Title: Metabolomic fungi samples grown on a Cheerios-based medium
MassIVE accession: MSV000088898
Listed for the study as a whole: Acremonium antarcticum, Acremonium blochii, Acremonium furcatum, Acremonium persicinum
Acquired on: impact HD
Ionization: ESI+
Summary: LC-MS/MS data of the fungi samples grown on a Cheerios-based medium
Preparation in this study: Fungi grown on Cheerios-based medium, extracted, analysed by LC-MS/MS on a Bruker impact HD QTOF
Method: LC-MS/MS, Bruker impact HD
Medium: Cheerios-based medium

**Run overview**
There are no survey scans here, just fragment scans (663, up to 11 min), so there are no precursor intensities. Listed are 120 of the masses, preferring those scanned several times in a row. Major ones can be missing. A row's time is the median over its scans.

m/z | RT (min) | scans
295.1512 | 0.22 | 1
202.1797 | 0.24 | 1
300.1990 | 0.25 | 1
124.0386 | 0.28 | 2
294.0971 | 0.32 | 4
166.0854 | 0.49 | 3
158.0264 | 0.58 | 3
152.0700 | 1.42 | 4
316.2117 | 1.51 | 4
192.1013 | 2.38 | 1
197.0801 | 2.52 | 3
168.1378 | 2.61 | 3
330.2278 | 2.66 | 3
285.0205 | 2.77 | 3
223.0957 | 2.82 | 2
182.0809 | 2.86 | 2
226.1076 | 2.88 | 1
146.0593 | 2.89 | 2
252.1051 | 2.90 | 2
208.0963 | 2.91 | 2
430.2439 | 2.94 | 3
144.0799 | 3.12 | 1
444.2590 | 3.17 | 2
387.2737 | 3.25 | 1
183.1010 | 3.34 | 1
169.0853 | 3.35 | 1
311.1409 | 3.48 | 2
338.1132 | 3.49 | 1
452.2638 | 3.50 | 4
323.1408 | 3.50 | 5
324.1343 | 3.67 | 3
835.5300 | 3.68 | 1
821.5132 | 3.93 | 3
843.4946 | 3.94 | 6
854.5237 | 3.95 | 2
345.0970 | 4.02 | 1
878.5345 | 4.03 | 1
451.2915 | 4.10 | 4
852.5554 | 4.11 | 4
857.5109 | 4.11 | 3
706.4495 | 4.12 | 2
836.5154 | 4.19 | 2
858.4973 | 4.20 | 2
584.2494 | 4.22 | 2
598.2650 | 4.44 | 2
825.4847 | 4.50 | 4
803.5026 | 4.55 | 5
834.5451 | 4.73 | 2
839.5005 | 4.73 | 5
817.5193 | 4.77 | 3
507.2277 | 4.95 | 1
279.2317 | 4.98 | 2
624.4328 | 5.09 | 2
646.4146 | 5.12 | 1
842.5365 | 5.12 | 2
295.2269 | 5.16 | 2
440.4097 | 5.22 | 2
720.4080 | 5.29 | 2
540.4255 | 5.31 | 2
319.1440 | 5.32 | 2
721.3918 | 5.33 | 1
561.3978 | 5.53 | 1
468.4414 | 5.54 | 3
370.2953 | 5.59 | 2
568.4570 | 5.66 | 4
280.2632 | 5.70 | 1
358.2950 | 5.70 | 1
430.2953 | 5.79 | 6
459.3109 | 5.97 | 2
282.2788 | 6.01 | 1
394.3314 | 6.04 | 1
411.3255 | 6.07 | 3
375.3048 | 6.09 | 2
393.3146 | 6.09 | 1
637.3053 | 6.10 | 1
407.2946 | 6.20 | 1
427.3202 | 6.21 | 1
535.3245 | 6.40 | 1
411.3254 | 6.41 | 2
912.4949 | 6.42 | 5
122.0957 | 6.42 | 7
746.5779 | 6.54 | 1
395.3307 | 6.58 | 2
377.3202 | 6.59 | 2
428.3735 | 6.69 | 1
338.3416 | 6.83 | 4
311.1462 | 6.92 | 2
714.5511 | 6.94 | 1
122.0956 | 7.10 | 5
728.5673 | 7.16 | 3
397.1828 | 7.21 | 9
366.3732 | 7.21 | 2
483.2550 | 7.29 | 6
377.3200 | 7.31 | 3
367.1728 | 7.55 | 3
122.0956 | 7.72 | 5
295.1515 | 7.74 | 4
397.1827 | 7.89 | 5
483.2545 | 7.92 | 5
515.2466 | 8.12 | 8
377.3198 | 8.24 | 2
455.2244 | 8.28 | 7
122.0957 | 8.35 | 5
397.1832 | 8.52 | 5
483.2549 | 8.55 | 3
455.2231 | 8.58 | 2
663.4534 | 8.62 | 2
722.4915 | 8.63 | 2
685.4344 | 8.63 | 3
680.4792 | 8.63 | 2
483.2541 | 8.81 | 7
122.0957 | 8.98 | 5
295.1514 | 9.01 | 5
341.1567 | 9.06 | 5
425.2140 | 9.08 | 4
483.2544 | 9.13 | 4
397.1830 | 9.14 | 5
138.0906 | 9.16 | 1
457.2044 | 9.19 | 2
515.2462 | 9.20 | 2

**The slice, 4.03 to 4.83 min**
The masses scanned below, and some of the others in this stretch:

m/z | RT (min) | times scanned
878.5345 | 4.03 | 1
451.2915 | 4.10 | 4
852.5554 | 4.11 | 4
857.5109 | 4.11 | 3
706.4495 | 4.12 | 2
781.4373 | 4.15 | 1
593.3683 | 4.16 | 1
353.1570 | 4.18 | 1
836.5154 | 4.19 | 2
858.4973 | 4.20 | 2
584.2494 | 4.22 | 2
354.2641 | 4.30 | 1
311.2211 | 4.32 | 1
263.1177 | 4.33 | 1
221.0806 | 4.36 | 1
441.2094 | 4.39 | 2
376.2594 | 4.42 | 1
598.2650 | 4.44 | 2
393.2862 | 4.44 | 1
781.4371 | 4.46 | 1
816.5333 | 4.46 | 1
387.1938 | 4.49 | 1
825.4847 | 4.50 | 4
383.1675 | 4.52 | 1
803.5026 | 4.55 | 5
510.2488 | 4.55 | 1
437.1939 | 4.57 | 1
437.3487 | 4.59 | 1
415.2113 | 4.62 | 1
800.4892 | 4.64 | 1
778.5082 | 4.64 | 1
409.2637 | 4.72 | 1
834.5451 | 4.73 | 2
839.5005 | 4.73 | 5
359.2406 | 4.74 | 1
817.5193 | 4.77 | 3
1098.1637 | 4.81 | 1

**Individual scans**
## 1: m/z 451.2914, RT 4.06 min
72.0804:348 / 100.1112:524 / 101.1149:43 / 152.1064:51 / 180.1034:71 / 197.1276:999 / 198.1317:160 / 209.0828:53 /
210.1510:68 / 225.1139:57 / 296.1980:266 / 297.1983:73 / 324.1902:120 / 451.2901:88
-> Ion formula C23H39N4O5+; adduct and structure open.
Peak formulas, by exact mass: 72.0804 C4H10N+ | 100.1112 C6H14N+ | 152.1064 C9H14NO+ | 197.1276 C10H17N2O2+ | 296.1980 C17H28O4+• | 324.1902 C16H26N3O4+ | 451.2901 precursor

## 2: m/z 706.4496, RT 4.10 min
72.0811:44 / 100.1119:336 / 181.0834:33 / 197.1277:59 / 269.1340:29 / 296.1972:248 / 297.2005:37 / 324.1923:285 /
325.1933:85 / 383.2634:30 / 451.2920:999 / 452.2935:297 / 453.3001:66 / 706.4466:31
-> Best ion formula, uncertain: C35H60N7O8+.
Possible structures for C35H59N7O8 [M+H]+ (probability): Monamycin-E, CCC(C)C1N=C(O)C2CC(C)CN2C(=O)C(CC(C)C)N(C)C(=O)C2CC(O)CNN2C(=O)C2CCCNN2C(=O)C(C(C)CC)OC1=O: 0.11 | something else: 0.89
Peak formulas, by exact mass: 72.0811 C4H10N+ | 100.1119 C6H14N+ | 197.1277 C10H17N2O2+ | 706.4466 precursor

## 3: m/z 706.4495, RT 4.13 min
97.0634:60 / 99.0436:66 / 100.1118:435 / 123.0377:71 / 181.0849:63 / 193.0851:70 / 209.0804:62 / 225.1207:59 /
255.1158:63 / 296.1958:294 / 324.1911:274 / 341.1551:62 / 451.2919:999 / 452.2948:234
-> Best ion formula, uncertain: C35H60N7O8+.
Possible structures for C35H59N7O8 [M+H]+ (probability): Monamycin-E, CCC(C)C1N=C(O)C2CC(C)CN2C(=O)C(CC(C)C)N(C)C(=O)C2CC(O)CNN2C(=O)C2CCCNN2C(=O)C(C(C)CC)OC1=O: 0.10 | something else: 0.90
Peak formulas, by exact mass: 99.0436 C5H7O2+ | 100.1118 C6H14N+ | 181.0849 C10H13O3+ | 193.0851 C11H13O3+ | 255.1158 C20H15+ | 296.1958 C15H26N3O3+ | 341.1551 C13H21N6O5+

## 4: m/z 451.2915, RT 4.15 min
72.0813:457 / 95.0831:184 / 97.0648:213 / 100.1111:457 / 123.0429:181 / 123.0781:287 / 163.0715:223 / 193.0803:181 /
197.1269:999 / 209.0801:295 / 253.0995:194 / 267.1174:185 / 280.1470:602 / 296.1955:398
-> Best ion formula, uncertain: C23H39N4O5+. This scan alone may not settle the call.
Peak formulas, by exact mass: 72.0813 C4H10N+ | 97.0648 C6H9O+ | 100.1111 C6H14N+ | 163.0715 C5H11N2O4+ | 193.0803 C6H13N2O5+ | 197.1269 C10H17N2O2+ | 209.0801 C11H13O4+ | 296.1955 C15H26N3O3+

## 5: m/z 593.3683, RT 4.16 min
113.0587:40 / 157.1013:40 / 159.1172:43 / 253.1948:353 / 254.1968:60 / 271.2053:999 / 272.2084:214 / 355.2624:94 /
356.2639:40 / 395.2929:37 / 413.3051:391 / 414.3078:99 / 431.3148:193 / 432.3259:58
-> Tentatively CC1C2C(CC3C4CC=C5CC(O)CCC5(C)C4CCC32C)OC12CCC(C)(COC1OC(CO)C(O)C(O)C1O)O2 or a related isomer (C33H52O9, [M+H]+). Likely class: Steroids and steroid derivatives.
Peak formulas, by exact mass: 113.0587 C6H9O2+ | 159.1172 C12H15+ | 253.1948 C19H25+ | 271.2053 C19H27O+ | 355.2624 C24H35O2+ | 413.3051 C27H41O3+ | 431.3148 C27H43O4+

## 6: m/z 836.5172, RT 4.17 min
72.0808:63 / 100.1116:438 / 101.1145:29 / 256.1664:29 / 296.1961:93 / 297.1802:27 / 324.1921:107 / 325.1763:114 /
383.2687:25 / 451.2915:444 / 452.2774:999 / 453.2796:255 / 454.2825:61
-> Low-mass fragments fit 100.1116 C6H14N+, 72.0808 C4H10N+.

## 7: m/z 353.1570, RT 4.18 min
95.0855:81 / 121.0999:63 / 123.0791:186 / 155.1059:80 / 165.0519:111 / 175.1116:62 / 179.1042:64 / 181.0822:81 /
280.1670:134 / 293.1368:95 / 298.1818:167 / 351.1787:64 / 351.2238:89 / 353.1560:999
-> Low-mass fragments fit 121.0999 C9H13+, 95.0855 C7H11+.

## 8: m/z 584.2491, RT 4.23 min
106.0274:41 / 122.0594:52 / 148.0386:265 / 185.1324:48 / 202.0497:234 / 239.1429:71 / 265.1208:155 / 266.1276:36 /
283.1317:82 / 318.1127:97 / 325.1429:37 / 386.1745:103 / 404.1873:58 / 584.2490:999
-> Putatively Pyripyropene A (C31H37NO10, [M+H]+): CC(=O)OCC1(C)C(OC(C)=O)CCC2(C)C1CC(OC(C)=O)C1(C)Oc3cc(-c4cccnc4)oc(=O)c3C(O)C21.
Peak formulas, by exact mass: 106.0274 C6H4NO+ | 122.0594 C7H8NO+ | 148.0386 C8H6NO2+ | 185.1324 C14H17+ | 202.0497 C11H8NO3+ | 239.1429 C17H19O+ | 265.1208 C18H17O2+ | 283.1317 C18H19O3+ | 318.1127 C20H16NO3+ | 325.1429 C20H21O4+ | 386.1745 C25H24NO3+ | 584.2490 precursor

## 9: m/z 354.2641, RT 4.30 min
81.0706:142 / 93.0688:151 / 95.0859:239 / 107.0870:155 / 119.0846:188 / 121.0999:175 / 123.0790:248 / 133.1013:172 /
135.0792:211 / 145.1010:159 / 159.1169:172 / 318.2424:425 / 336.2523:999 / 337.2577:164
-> Ion formula C20H36NO4+; adduct and structure open.
Peak formulas, by exact mass: 81.0706 C6H9+ | 93.0688 C7H9+ | 95.0859 C7H11+ | 119.0846 C9H11+ | 121.0999 C9H13+ | 133.1013 C10H13+ | 135.0792 C9H11O+ | 145.1010 C11H13+ | 159.1169 C12H15+ | 318.2424 C20H32NO2+ | 336.2523 C20H34NO3+

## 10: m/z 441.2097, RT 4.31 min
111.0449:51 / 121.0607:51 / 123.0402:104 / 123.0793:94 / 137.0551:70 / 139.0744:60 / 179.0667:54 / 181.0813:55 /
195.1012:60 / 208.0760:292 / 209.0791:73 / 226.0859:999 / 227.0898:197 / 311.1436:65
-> Best ion formula, uncertain: C20H34NaO9+. This scan alone may not settle the call. Much of the strong signal is not assigned to this ion.

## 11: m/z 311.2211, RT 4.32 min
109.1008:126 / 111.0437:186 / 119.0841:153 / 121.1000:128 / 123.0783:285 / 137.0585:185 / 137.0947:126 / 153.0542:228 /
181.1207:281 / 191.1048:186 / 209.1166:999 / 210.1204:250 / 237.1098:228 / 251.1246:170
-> Best ion formula, uncertain: C18H31O4+.
Peak formulas, by exact mass: 109.1008 C8H13+ | 111.0437 C6H7O2+ | 121.1000 C9H13+ | 137.0585 C8H9O2+ | 137.0947 C9H13O+ | 153.0542 C8H9O3+ | 181.1207 C11H17O2+ | 209.1166 C12H17O3+

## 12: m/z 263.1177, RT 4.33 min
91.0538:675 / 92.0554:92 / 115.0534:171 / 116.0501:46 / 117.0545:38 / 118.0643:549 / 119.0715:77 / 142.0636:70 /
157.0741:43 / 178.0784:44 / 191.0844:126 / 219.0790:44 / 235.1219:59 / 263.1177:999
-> Likely formula C17H14N2O ([M+H]+, ion C17H15N2O+).
Peak formulas, by exact mass: 91.0538 C7H7+ | 115.0534 C9H7+ | 118.0643 C8H8N+ | 142.0636 C10H8N+ | 191.0844 C15H11+ | 219.0790 C16H11O+ | 235.1219 C16H15N2+ | 263.1177 precursor

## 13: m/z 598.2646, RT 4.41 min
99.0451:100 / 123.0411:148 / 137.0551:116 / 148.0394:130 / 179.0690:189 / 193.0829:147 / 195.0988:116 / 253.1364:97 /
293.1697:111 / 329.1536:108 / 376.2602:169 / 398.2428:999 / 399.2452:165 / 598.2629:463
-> Likely formula C32H39NO10 ([M+H]+, ion C32H40NO10+). This scan alone may not settle the call.
Possible structures for C32H39NO10 [M+H]+ (probability): Pyripyropene B, CCC(=O)OCC1(C)C(OC(C)=O)CCC2(C)C1CC(OC(C)=O)C1(C)Oc3cc(-c4cccnc4)oc(=O)c3C(O)C21: 0.15 | Pyripyropene D, CCC(=O)OC1CCC2(C)C(CC(OC(C)=O)C3(C)Oc4cc(-c5cccnc5)oc(=O)c4C(O)C23)C1(C)COC(C)=O: 0.11 | Pyripyropene C, CCC(=O)OC1CC2C(C)(COC(C)=O)C(OC(C)=O)CCC2(C)C2C(O)c3c(cc(-c4cccnc4)oc3=O)OC12C: 0.05 | COC1c2c(cc(-c3cccnc3)oc2=O)OC2(C)C(OC(C)=O)CC3C(C)(COC(C)=O)C(OC(C)=O)CCC3(C)C12: 0.04 | CCC(=O)OCC1(COC(C)=O)C(OC(C)=O)CCC2(C)C3C(O)c4c(cc(-c5cccnc5)oc4=O)OC3(C)CCC21: 0.04 | something else: 0.61
Peak formulas, by exact mass: 148.0394 C8H6NO2+ | 179.0690 C10H11O3+ | 329.1536 C23H21O2+ | 398.2428 C25H34O4+• | 598.2629 precursor

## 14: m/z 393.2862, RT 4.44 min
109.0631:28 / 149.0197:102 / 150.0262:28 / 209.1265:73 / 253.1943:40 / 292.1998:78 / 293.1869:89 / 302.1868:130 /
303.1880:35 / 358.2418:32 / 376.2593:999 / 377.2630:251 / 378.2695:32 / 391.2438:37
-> [M+NH4]+ of C21H33N3O3; best candidate, uncertain: CC(C)(C)C(=O)Nc1cc(NC(=O)C(C)(C)C)cc(NC(=O)C(C)(C)C)c1. Likely class: Benzene and substituted derivatives.
Possible structures for C21H33N3O3 [M+NH4]+ (probability): CC(C)(C)C(=O)Nc1cc(NC(=O)C(C)(C)C)cc(NC(=O)C(C)(C)C)c1: 0.64 | N-[3,5-bis(2-methylbutanoylamino)phenyl]-2-methylbutanamide, CCC(C)C(=O)Nc1cc(NC(=O)C(C)CC)cc(NC(=O)C(C)CC)c1: 0.05 | something else: 0.31
Peak formulas, by exact mass: 253.1943 C19H25+ | 292.1998 C16H26N3O2+ | 302.1868 C19H26O3+• | 376.2593 C21H34N3O3+

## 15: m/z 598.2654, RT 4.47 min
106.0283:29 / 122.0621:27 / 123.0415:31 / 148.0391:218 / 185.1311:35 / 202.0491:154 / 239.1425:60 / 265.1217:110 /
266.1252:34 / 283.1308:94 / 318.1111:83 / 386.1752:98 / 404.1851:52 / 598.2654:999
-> Likely formula C32H39NO10 ([M+H]+, ion C32H40NO10+).
Possible structures for C32H39NO10 [M+H]+ (probability): Pyripyropene B, CCC(=O)OCC1(C)C(OC(C)=O)CCC2(C)C1CC(OC(C)=O)C1(C)Oc3cc(-c4cccnc4)oc(=O)c3C(O)C21: 0.14 | Pyripyropene D, CCC(=O)OC1CCC2(C)C(CC(OC(C)=O)C3(C)Oc4cc(-c5cccnc5)oc(=O)c4C(O)C23)C1(C)COC(C)=O: 0.11 | Pyripyropene C, CCC(=O)OC1CC2C(C)(COC(C)=O)C(OC(C)=O)CCC2(C)C2C(O)c3c(cc(-c4cccnc4)oc3=O)OC12C: 0.09 | something else: 0.66
Peak formulas, by exact mass: 106.0283 C6H4NO+ | 148.0391 C8H6NO2+ | 185.1311 C14H17+ | 202.0491 C11H8NO3+ | 239.1425 C17H19O+ | 265.1217 C18H17O2+ | 283.1308 C18H19O3+ | 318.1111 C20H16NO3+ | 386.1752 C25H24NO3+ | 404.1851 C25H26NO4+ | 598.2654 precursor

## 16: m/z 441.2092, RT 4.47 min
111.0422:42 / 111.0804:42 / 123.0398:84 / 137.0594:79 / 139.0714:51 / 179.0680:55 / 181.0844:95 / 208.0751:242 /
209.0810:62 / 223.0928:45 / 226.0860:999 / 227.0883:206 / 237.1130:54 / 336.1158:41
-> Best ion formula, uncertain: C20H34NaO9+. This scan alone may not settle the call. Much of the strong signal is not assigned to this ion.

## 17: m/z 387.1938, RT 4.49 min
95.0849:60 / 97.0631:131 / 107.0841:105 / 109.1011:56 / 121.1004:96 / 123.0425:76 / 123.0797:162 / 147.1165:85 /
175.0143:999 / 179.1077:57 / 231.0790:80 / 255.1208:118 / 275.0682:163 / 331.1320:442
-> Low-mass fragments fit 147.1165 C11H15+, 121.1004 C9H13+, 109.1011 C8H13+, 95.0849 C7H11+.

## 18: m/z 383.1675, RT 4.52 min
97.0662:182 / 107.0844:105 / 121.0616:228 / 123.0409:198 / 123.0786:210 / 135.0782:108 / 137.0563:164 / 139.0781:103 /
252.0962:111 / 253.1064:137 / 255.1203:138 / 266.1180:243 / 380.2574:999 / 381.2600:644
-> Low-mass fragments fit 107.0844 C8H11+.

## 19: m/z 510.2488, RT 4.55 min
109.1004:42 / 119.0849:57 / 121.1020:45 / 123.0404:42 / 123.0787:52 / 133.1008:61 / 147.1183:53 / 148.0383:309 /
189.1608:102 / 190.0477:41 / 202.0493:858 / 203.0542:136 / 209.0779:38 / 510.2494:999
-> Likely formula C29H35NO7 ([M+H]+, ion C29H36NO7+). Likely class: Steroids and steroid derivatives.
Peak formulas, by exact mass: 109.1004 C8H13+ | 119.0849 C9H11+ | 133.1008 C10H13+ | 148.0383 C8H6NO2+ | 202.0493 C11H8NO3+ | 510.2494 precursor

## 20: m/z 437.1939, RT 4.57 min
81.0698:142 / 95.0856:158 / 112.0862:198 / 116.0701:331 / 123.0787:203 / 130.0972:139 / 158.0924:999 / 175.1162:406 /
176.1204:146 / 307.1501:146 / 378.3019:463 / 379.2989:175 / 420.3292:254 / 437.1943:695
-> Best ion formula, uncertain: C24H30NaO6+. This scan alone may not settle the call.

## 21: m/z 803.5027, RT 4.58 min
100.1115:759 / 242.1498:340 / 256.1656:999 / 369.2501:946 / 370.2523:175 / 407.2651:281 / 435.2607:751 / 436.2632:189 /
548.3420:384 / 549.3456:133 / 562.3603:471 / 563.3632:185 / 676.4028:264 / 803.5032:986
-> Low-mass fragments fit 100.1115 C6H14N+.

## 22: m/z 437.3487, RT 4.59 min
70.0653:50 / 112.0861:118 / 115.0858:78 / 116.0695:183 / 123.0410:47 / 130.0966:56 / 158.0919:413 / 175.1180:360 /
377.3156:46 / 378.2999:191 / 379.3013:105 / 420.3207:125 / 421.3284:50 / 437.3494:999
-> Likely formula C24H44N4O3 ([M+H]+, ion C24H45N4O3+). Likely class: Carboxylic acids and derivatives.
Peak formulas, by exact mass: 70.0653 C4H8N+ | 112.0861 C5H10N3+ | 115.0858 C5H11N2O+ | 116.0695 C5H10NO2+ | 130.0966 C5H12N3O+ | 158.0919 C6H12N3O2+ | 175.1180 C6H15N4O2+ | 377.3156 C23H41N2O2+ | 378.2999 C23H40NO3+ | 420.3207 C24H42N3O3+ | 421.3284 C24H43N3O3+• | 437.3494 precursor

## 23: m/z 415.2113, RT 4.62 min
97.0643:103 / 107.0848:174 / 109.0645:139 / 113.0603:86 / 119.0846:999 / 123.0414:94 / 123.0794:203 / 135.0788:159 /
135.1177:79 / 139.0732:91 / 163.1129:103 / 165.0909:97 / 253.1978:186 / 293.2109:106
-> Ion formula C24H31O6+; adduct and structure open. This scan alone may not settle the call.
Peak formulas, by exact mass: 97.0643 C6H9O+ | 107.0848 C8H11+ | 109.0645 C7H9O+ | 119.0846 C9H11+ | 165.0909 C10H13O2+

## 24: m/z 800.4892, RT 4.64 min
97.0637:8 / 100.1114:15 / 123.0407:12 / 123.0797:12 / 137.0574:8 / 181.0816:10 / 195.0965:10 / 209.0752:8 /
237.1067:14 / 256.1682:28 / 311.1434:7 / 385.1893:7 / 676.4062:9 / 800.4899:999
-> Low-mass fragments fit 100.1114 C6H14N+.

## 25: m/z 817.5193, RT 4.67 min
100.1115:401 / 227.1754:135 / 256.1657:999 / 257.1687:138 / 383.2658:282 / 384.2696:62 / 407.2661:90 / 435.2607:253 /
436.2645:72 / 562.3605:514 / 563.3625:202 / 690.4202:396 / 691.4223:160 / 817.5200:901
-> Best ion formula, uncertain: C41H69N8O9+.
Peak formulas, by exact mass: 100.1115 C6H14N+ | 227.1754 C12H23N2O2+ | 690.4202 C39H56N5O6+ | 817.5200 precursor

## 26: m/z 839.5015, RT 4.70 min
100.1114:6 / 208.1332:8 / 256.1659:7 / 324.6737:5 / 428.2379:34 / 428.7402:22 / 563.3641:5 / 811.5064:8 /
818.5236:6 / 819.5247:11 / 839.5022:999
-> Precursor loses CO to 811.5064. Low-mass fragments fit 100.1114 C6H14N+.

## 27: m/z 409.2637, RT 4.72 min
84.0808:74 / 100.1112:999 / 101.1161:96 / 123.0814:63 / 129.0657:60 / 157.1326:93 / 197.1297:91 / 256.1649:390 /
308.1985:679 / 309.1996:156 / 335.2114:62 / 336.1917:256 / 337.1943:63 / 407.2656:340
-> Low-mass fragments fit 129.0657 C5H9N2O2+, 100.1112 C6H14N+, 84.0808 C5H10N+.

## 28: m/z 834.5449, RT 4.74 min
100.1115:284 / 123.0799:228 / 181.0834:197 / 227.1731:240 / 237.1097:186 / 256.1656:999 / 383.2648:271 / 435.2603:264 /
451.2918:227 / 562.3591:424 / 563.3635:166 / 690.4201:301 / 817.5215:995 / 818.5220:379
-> Low-mass fragments fit 100.1115 C6H14N+.

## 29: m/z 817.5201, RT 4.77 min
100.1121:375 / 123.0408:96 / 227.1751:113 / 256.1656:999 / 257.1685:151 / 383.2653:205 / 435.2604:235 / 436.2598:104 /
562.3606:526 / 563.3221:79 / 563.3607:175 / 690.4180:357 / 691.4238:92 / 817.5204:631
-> Low-mass fragments fit 100.1121 C6H14N+.

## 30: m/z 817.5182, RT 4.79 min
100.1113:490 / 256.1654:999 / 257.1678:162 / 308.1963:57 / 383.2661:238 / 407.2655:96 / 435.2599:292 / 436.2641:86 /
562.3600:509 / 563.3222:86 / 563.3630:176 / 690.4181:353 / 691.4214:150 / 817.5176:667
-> Best ion formula, uncertain: C41H69N8O9+.
Peak formulas, by exact mass: 100.1113 C6H14N+ | 256.1654 C12H22N3O3+ | 308.1963 C16H26N3O3+ | 817.5176 precursor

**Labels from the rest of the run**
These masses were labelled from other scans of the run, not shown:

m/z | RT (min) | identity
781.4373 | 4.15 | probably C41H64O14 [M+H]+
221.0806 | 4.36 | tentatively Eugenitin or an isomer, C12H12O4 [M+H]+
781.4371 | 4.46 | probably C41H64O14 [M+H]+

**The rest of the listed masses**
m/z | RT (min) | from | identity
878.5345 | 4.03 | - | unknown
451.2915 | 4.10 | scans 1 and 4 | C23H39N4O5+
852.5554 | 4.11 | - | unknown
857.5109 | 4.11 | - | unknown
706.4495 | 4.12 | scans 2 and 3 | tentatively C35H60N7O8+
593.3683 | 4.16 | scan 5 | tentatively CC1C2C(CC3C4CC=C5CC(O)CCC5(C)C4CCC32C)OC12CCC(C)(COC1OC(CO)C(O)C(O)C1O)O2 or an isomer, C33H52O9 [M+H]+
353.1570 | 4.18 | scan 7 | unknown
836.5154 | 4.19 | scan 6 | unknown
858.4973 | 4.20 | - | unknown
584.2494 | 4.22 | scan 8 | putatively Pyripyropene A, C31H37NO10 [M+H]+
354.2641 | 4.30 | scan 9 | C20H36NO4+
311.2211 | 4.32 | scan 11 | tentatively C18H31O4+
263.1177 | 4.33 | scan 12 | probably C17H14N2O [M+H]+
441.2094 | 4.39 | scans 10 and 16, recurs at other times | tentatively C20H34NaO9+ (the spectrum may be mixed) (perhaps background, or a peak's tail)
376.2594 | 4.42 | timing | probably [M+H]+ of the molecule that gives 393.2862 (C21H33N3O3), usually a lab contaminant
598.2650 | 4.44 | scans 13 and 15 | probably C32H39NO10 [M+H]+
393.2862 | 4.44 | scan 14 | tentatively CC(C)(C)C(=O)Nc1cc(NC(=O)C(C)(C)C)cc(NC(=O)C(C)(C)C)c1, C21H33N3O3 [M+NH4]+, usually a lab contaminant
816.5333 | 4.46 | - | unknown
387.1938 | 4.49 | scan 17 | unknown
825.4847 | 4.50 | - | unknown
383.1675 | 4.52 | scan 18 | unknown
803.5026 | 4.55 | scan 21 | unknown
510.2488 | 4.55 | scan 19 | probably C29H35NO7 [M+H]+
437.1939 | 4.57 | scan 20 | tentatively C24H30NaO6+
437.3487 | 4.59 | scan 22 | probably C24H44N4O3 [M+H]+
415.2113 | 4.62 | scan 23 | probably C24H31O6+
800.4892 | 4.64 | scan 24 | unknown
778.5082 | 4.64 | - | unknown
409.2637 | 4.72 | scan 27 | unknown
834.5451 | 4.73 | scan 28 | unknown
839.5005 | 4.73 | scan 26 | unknown
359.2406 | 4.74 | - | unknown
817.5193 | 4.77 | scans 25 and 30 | tentatively C41H69N8O9+
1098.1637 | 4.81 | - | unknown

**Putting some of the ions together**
- At 4.44 min, 2 masses probably come from one molecule, tentatively CC(C)(C)C(=O)Nc1cc(NC(=O)C(C)(C)C)cc(NC(=O)C(C)(C)C)c1 (C21H33N3O3), usually a lab contaminant: 393.2862 [M+NH4]+ and 376.2594 [M+H]+.